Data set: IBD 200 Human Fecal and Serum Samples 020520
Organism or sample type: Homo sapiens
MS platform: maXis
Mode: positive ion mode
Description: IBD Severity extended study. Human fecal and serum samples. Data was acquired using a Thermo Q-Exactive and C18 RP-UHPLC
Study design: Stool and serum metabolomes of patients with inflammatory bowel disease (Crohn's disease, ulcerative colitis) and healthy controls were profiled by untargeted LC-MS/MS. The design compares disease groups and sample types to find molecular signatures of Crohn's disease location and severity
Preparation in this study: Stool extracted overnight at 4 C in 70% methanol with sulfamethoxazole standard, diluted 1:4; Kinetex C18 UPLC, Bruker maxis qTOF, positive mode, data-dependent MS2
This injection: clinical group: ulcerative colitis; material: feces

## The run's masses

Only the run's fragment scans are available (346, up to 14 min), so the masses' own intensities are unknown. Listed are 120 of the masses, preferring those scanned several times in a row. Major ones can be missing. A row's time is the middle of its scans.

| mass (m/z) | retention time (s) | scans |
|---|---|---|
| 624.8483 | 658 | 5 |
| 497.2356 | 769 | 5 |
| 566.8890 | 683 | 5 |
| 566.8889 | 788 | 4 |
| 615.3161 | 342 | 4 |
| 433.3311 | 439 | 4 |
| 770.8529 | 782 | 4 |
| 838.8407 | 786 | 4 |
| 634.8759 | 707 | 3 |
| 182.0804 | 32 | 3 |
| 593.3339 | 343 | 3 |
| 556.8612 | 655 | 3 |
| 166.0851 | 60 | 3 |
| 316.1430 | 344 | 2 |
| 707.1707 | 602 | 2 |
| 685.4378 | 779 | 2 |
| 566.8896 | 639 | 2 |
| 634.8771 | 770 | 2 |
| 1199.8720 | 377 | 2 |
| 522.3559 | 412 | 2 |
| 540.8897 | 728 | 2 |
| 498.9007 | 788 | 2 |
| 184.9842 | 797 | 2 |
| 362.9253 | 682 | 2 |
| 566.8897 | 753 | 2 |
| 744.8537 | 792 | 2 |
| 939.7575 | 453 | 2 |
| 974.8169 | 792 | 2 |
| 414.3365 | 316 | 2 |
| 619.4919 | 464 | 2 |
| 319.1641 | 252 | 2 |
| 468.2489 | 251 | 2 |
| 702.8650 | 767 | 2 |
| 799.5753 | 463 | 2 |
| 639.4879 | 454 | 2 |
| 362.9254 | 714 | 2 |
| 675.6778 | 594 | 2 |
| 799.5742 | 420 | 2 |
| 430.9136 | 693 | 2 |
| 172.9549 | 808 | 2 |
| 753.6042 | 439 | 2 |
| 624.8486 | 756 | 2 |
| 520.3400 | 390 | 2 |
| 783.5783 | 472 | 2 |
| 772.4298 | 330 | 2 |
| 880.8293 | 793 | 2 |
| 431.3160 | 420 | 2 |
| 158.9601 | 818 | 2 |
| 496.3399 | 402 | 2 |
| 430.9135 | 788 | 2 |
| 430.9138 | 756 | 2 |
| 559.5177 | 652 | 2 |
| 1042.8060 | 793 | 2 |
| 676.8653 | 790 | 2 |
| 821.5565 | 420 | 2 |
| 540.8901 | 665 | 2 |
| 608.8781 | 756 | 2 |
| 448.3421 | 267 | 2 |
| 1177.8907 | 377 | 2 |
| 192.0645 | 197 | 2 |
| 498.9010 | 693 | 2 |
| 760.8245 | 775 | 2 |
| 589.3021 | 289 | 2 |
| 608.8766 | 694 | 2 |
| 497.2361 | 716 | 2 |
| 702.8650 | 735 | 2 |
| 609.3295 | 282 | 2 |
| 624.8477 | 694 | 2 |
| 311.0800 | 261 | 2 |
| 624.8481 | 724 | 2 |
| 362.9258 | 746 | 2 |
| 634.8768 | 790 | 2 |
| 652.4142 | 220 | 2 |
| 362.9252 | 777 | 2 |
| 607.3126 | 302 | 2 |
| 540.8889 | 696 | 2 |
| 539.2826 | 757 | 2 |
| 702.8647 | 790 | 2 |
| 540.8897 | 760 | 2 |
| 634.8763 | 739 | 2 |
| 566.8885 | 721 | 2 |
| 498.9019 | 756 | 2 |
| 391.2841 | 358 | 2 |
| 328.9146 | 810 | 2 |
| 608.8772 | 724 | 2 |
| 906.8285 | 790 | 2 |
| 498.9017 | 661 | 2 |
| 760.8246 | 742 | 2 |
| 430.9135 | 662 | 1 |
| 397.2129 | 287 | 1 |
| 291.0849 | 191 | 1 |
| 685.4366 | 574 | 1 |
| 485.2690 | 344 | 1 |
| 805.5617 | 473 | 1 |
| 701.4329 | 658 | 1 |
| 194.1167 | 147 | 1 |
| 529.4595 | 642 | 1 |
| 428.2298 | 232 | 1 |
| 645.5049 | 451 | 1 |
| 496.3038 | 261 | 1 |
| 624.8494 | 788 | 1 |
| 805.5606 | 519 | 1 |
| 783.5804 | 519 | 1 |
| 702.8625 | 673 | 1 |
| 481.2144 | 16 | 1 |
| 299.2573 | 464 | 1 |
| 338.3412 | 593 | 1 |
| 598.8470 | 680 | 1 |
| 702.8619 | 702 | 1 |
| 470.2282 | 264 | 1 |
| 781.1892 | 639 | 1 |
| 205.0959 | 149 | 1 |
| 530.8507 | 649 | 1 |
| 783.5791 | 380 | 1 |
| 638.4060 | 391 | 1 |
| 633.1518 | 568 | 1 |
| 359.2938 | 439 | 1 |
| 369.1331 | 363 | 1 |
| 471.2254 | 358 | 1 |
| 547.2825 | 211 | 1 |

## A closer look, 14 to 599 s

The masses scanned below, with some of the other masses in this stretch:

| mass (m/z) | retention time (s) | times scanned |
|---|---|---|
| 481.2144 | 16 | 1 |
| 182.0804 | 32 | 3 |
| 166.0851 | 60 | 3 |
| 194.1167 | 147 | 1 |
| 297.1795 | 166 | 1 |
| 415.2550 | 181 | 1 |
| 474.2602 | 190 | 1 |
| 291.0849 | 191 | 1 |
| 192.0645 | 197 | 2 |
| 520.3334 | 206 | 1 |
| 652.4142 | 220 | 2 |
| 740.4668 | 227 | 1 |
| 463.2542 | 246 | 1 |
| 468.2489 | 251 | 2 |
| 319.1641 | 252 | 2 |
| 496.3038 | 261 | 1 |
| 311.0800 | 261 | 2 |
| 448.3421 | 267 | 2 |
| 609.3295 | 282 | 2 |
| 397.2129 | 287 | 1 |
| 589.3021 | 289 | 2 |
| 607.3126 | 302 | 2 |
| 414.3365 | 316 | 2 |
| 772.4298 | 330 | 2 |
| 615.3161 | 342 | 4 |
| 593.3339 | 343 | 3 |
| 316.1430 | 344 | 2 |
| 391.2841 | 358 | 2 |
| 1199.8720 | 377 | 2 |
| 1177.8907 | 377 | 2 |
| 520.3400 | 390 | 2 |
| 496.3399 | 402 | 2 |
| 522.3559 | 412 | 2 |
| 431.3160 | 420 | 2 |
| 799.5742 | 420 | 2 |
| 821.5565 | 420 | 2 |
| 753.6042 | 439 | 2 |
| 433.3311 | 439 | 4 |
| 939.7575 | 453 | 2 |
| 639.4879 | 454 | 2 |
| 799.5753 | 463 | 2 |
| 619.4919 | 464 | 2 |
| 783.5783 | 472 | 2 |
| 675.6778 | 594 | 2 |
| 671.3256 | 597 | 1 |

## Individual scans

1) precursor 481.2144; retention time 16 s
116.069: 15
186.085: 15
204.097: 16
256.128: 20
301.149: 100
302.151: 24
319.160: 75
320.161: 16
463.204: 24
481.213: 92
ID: Neutral losses: C6H10O5 to 319.160, C6H12O6 to 301.149. Fragments with one fitting formula: 116.069 C5H10NO2+. Formula candidates: C23H33N2O9+ 0.13.

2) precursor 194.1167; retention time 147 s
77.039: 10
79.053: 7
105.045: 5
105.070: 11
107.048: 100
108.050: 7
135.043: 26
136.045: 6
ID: Composition C11H16NO2+; not identified further. Estimated probability 1.00.
Assigned peaks:
  135.043 C8H7O2+ (C3H9N lost)
  107.048 C7H7O+ (C4H9NO lost)
  105.070 C8H9+ (C3H7NO2 lost)
  79.053 C6H7+ (C5H9NO2 lost)
  77.039 C6H5+ (C5H11NO2 lost)
Structure candidates, most likely first:
  (4-carboxyphenyl)methyl-trimethylazanium, C[N+](C)(C)Cc1ccc(C(=O)O)cc1 as [M]+, p=0.14
  2-phenyl-2-(trimethylazaniumyl)acetate, C[N+](C)(C)C(C(=O)[O-])c1ccccc1 as [M+H]+, p=0.03
  C[N+](C)(C)CC(=O)c1ccc(O)cc1 as [M]+ (in silico), p=0.03
  other, p=0.80

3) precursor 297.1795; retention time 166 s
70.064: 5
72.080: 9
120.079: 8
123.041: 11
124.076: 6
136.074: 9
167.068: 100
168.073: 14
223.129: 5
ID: C15H25N2O4+; most likely C15H24N2O4 as [M+H]+. No structure assigned. Estimated probability 0.93. Likely class: Phenols.
Assigned peaks:
  223.129 C13H19O3+ (C2H6N2O lost)
  167.068 C9H11O3+ (C6H14N2O lost)
  136.074 C8H10NO+ (C7H15NO3 lost)
  124.076 C7H10NO+ (C8H15NO3 lost)
  123.041 C7H7O2+ (C8H18N2O2 lost)
  120.079 C8H10N+ (C7H15NO4 lost)
  72.080 C4H10N+
  70.064 C4H8N+
Structure candidates for C15H24N2O4 [M+H]+, most likely first:
  COc1cc(CCC(=O)NCCCCN)cc(OC)c1O (in silico), p=0.10
  COc1cc(CNCCCCNC(C)=O)cc(OC)c1O, p=0.07
  other, p=0.83

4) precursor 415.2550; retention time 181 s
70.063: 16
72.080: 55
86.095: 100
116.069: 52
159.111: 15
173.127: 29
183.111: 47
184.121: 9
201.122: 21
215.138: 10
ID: C19H35N4O6+; most likely C19H34N4O6 as [M+H]+. No structure assigned. Estimated probability 0.97. Likely class: Polypeptides.
Assigned peaks:
  215.138 C10H19N2O3+
  201.122 C9H17N2O3+
  183.111 C9H15N2O2+
  173.127 C8H17N2O2+
  159.111 C7H15N2O2+
  116.069 C5H10NO2+
  86.095 C5H12N+
  72.080 C4H10N+
  70.063 C4H8N+
Structure candidates for C19H34N4O6 [M+H]+, most likely first:
  CCC(C)C(N)C(=O)NC(CO)C(=O)NC(C(=O)N1CCCC1C(=O)O)C(C)C (in silico), p=0.16
  other, p=0.84

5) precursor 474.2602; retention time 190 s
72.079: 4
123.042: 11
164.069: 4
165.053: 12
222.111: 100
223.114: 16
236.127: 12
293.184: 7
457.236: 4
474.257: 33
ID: [M+H]+ of C25H35N3O6, probably Di-dihydrocaffeoyl spermidine, O=C(CCc1ccc(O)c(O)c1)NCCCCNCCCNC(=O)CCc1ccc(O)c(O)c1. Estimated probability 0.79. Likely class: Phenols.
Assigned peaks:
  474.257 precursor
  236.127 C13H18NO3+ (piece *CCCCNC(=O)CCc1ccc(O)c(O)c1)
  222.111 C12H16NO3+ (piece *CCCNC(=O)CCc1ccc(O)c(O)c1)
  165.053 C9H9O3+ (piece *C(=O)CCc1ccc(O)c(O)c1)
  123.042 C7H7O2+ (piece *Cc1ccc(O)c(O)c1)
Structure candidates for C25H35N3O6 [M+H]+, most likely first:
  Di-dihydrocaffeoyl spermidine, O=C(CCc1ccc(O)c(O)c1)NCCCCNCCCNC(=O)CCc1ccc(O)c(O)c1, p=0.79
  NCCCCN(CCCNC(=O)CCc1ccc(O)c(O)c1)C(=O)CCc1ccc(O)c(O)c1, p=0.06
  NCCCNCCCCN(C(=O)CCc1ccc(O)c(O)c1)C(=O)CCc1ccc(O)c(O)c1, p=0.03
  NCCCN(CCCCNC(=O)CCc1ccc(O)c(O)c1)C(=O)CCc1ccc(O)c(O)c1, p=0.03
  other, p=0.09

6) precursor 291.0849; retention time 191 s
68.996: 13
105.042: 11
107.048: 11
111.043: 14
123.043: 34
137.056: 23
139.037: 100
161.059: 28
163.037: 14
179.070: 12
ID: Level 3: C15H14O6 | [M+H]+ | epicatechin or isomer | c1(O)cc(C2Oc3cc(O)cc(O)c3CC2O)ccc1O Could also be 3`,4,4`,5,7-Pentahydroxyflavan (Oc1cc(O)c2c(c1)OC(c1ccc(O)c(O)c1)CC2O).
Assigned peaks:
  179.070 C10H11O3+ (C5H4O3 lost)
  163.037 C9H7O3+ (C6H8O3 lost)
  161.059 C10H9O2+ (C5H6O4 lost)
  139.037 C7H7O3+ (C8H8O3 lost)
  123.043 C7H7O2+ (C8H8O4 lost)
  111.043 C6H7O2+ (C9H8O4 lost)
  107.048 C7H7O+ (C8H8O5 lost)
  68.996 C3HO2+

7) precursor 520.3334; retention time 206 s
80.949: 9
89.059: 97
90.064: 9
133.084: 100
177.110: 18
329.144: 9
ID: Best structure, with high confidence: undecaethylene glycol, OCCOCCOCCOCCOCCOCCOCCOCCOCCOCCOCCO (C22H46O12, [M+NH4]+). Estimated probability 0.94. Likely class: Organooxygen compounds.
Assigned peaks:
  177.110 C8H17O4+ (piece *CCOCCOCCOCCO)
  133.084 C6H13O3+ (piece *CCOCCOCCO)
  89.059 C4H9O2+ (piece *CCOCCO)
Structure candidates for C22H46O12 [M+NH4]+, most likely first:
  undecaethylene glycol, OCCOCCOCCOCCOCCOCCOCCOCCOCCOCCOCCO, p=0.94
  other, p=0.06

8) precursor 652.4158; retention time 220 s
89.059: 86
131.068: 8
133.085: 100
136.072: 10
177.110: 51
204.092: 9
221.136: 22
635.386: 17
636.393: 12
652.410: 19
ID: C28H58O15, [M+NH4]+: HO-PEG14-OH or an isomer (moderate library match). OCCOCCOCCOCCOCCOCCOCCOCCOCCOCCOCCOCCOCCOCCO.
Assigned peaks:
  652.410 precursor
  635.386 C28H59O15+ (NH3 lost)
  221.136 C10H21O5+
  177.110 C8H17O4+
  133.085 C6H13O3+
  131.068 C6H11O3+
  89.059 C4H9O2+

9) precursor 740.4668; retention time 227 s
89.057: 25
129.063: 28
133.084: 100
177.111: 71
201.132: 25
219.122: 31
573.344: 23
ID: Composition C32H70NO17+; not identified further. Estimated probability 0.95. Likely class: Organooxygen compounds.
Assigned peaks:
  219.122 C10H19O5+
  177.111 C8H17O4+
  133.084 C6H13O3+
  89.057 C4H9O2+

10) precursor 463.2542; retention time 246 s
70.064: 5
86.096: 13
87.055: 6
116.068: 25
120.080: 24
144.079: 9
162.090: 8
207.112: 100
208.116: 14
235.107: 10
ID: Composition C23H35N4O6+; not identified further. Estimated probability 1.00. Likely class: Polypeptides.
Assigned peaks:
  207.112 C11H15N2O2+
  162.090 C10H12NO+
  144.079 C10H10N+
  120.080 C8H10N+
  116.068 C5H10NO2+
  87.055 C3H7N2O+
  86.096 C5H12N+
  70.064 C4H8N+

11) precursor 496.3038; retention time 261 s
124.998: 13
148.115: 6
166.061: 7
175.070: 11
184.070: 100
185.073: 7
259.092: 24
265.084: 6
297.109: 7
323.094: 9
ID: Likely the lipid PC 15:0 (C23H46NO8P, [M+H]+). Estimated probability 0.88.
Assigned peaks:
  297.109 C11H22O7P+ (C12H25NO lost)
  184.070 C5H15NO4P+
  166.061 C5H13NO3P+
  124.998 C2H6O4P+

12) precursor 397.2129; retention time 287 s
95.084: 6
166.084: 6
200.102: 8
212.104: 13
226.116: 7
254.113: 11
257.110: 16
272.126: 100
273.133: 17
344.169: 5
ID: Composition C23H29N2O4+; not identified further. Estimated probability 0.97.
Assigned peaks:
  272.126 C16H18NO3+ (C7H11NO lost)
  254.113 C16H16NO2+ (C7H13NO2 lost)
  212.104 C14H14NO+ (C9H15NO3 lost)
  166.084 C9H12NO2+
  95.084 C7H11+

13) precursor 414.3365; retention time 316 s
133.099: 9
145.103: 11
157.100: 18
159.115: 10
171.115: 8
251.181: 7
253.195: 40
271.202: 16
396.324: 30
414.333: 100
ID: [M+H]+ of C27H43NO2. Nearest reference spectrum Solasodine, CC1CCC2(NC1)OC1CC3C4CC=C5CC(O)CCC5(C)C4CCC3(C)C1C2C; the fit is partial, so an isomer is as likely.
Assigned peaks:
  414.333 precursor
  396.324 C27H42NO+ (H2O lost)
  271.202 C19H27O+ (C8H17NO lost)
  253.195 C19H25+ (C8H19NO2 lost)
  171.115 C13H15+
  159.115 C12H15+
  157.100 C12H13+
  133.099 C10H13+

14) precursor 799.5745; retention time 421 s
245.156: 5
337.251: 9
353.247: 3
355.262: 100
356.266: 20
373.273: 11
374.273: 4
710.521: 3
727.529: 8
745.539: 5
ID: [M+H]+ of C48H78O9; a weak lead is CC(CCC(=O)OC1CCC2(C)C(C1)CC(O)C1C2CC(O)C2(C)C(C(C)CCC(=O)O)CCC12)C1CCC2C3C(O)CC4CC(O)CCC4(C)C3CC(O)C12C or something close to it. Estimated probability 0.51.
Assigned peaks:
  745.539 C48H73O6+ (3 H2O lost)
  727.529 C48H71O5+
  373.273 C24H37O3+
  355.262 C24H35O2+
  337.251 C24H33O+
Structure candidates for C48H78O9 [M+H]+, most likely first:
  CC(CCC(=O)OC1CCC2(C)C(C1)CC(O)C1C2CC(O)C2(C)C(C(C)CCC(=O)O)CCC12)C1CCC2C3C(O)CC4CC(O)CCC4(C)C3CC(O)C12C, p=0.26
  CC(CCC(=O)OC(=O)CCC(C)C1CCC2C3C(O)CC4CC(O)CCC4(C)C3CC(O)C12C)C1CCC2C3C(O)CC4CC(O)CCC4(C)C3CC(O)C12C, p=0.26
  other, p=0.48

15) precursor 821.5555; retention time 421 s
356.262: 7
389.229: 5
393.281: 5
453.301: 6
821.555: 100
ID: Elutes with scan 14, and together they fit one molecule, C48H78O9, as [M+H]+ there and [M+Na]+ here. [M+Na]+ of C48H78O9; a weak lead is CC(CCC(=O)OC1CCC2(C)C(C1)CC(O)C1C2CC(O)C2(C)C(C(C)CCC(=O)O)CCC12)C1CCC2C3C(O)CC4CC(O)CCC4(C)C3CC(O)C12C or something close to it. This ion alone may not settle the call. Estimated probability 0.50.
Assigned peaks:
  453.301 C22H45O9+
  393.281 C20H41O7+

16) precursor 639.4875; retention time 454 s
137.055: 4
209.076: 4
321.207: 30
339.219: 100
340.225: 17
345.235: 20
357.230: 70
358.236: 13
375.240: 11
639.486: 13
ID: Ion formula probably C36H67N2O7+. The call may need more than this one scan. Estimated probability 0.68.
Structure candidates for C36H66N2O7 [M+H]+, most likely first:
  CC(C)CCCCCCCC=CCCC(=O)OC(CCCCCCCCCCC(C)C)CC(=O)NCC(=O)NC(CO)C(=O)O, p=0.19
  CCCCCC=CCCCCCCCC(=O)OC(CCCCCCCC)CCCCCCC(=O)NCC(=O)NC(CO)C(=O)O, p=0.07
  other, p=0.74

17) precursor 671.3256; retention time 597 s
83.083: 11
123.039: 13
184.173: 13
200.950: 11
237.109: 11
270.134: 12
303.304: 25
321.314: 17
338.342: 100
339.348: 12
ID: Fragments with one fitting formula: 83.083 C6H11+.

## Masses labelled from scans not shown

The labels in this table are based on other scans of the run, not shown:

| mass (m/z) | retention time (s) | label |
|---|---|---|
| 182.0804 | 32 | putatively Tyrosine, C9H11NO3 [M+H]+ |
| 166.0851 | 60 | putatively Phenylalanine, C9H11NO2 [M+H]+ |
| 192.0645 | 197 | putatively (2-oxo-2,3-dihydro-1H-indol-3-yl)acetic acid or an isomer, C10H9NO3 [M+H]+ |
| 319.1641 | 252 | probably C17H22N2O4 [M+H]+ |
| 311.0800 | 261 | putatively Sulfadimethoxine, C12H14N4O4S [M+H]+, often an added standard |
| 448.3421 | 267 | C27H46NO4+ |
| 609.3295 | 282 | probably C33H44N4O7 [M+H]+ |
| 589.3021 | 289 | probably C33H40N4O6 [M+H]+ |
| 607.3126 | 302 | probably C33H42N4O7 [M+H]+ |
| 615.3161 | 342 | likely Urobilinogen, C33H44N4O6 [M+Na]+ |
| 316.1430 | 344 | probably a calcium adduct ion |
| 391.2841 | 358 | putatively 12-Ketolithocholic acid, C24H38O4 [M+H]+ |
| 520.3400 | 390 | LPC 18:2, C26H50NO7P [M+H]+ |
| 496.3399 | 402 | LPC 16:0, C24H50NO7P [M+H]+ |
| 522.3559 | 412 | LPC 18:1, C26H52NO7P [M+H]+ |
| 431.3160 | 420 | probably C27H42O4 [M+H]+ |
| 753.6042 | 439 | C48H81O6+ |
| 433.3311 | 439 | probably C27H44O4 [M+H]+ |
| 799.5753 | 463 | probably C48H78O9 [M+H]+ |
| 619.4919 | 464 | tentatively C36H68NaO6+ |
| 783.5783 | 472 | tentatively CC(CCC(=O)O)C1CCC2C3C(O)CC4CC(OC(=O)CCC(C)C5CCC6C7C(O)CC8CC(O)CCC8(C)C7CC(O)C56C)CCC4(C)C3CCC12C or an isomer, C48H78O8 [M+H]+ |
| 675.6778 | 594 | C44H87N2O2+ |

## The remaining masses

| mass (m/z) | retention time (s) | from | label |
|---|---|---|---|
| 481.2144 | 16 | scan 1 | unknown |
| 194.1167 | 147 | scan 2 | C11H16NO2+ |
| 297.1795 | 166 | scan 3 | probably C15H24N2O4 [M+H]+ |
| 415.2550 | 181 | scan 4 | probably C19H34N4O6 [M+H]+ |
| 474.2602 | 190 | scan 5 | likely Di-dihydrocaffeoyl spermidine, C25H35N3O6 [M+H]+ |
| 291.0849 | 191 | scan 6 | tentatively epicatechin or an isomer, C15H14O6 [M+H]+ |
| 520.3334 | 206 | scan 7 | undecaethylene glycol, C22H46O12 [M+NH4]+, usually a lab contaminant |
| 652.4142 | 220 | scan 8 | tentatively HO-PEG14-OH or an isomer, C28H58O15 [M+NH4]+, usually a lab contaminant |
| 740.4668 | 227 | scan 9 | C32H70NO17+ |
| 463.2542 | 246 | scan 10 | C23H35N4O6+ |
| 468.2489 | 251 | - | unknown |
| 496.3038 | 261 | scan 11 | likely PC 15:0, C23H46NO8P [M+H]+ |
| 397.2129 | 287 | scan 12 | C23H29N2O4+ |
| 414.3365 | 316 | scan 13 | tentatively Solasodine or an isomer, C27H43NO2 [M+H]+ |
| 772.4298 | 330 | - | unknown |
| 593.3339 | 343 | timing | probably [M+H]+ of the molecule that gives 615.3161 (likely Urobilinogen) |
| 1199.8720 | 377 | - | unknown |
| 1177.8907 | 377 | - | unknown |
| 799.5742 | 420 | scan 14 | tentatively CC(CCC(=O)OC1CCC2(C)C(C1)CC(O)C1C2CC(O)C2(C)C(C(C)CCC(=O)O)CCC12)C1CCC2C3C(O)CC4CC(O)CCC4(C)C3CC(O)C12C or an isomer, C48H78O9 [M+H]+ |
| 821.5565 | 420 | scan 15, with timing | probably [M+Na]+ of the molecule that gives 799.5742 (C48H78O9) |
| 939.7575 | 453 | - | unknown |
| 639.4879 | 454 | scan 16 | tentatively C36H67N2O7+ |
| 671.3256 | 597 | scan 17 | unknown |

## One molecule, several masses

- At 342 s, 2 masses probably come from one molecule, likely Urobilinogen (C33H44N4O6): 615.3161 [M+Na]+ and 593.3339 [M+H]+.
- At 420 s, 2 masses probably come from one molecule, tentatively CC(CCC(=O)OC1CCC2(C)C(C1)CC(O)C1C2CC(O)C2(C)C(C(C)CCC(=O)O)CCC12)C1CCC2C3C(O)CC4CC(O)CCC4(C)C3CC(O)C12C or an isomer (C48H78O9): 799.5742 [M+H]+ and 821.5565 [M+Na]+.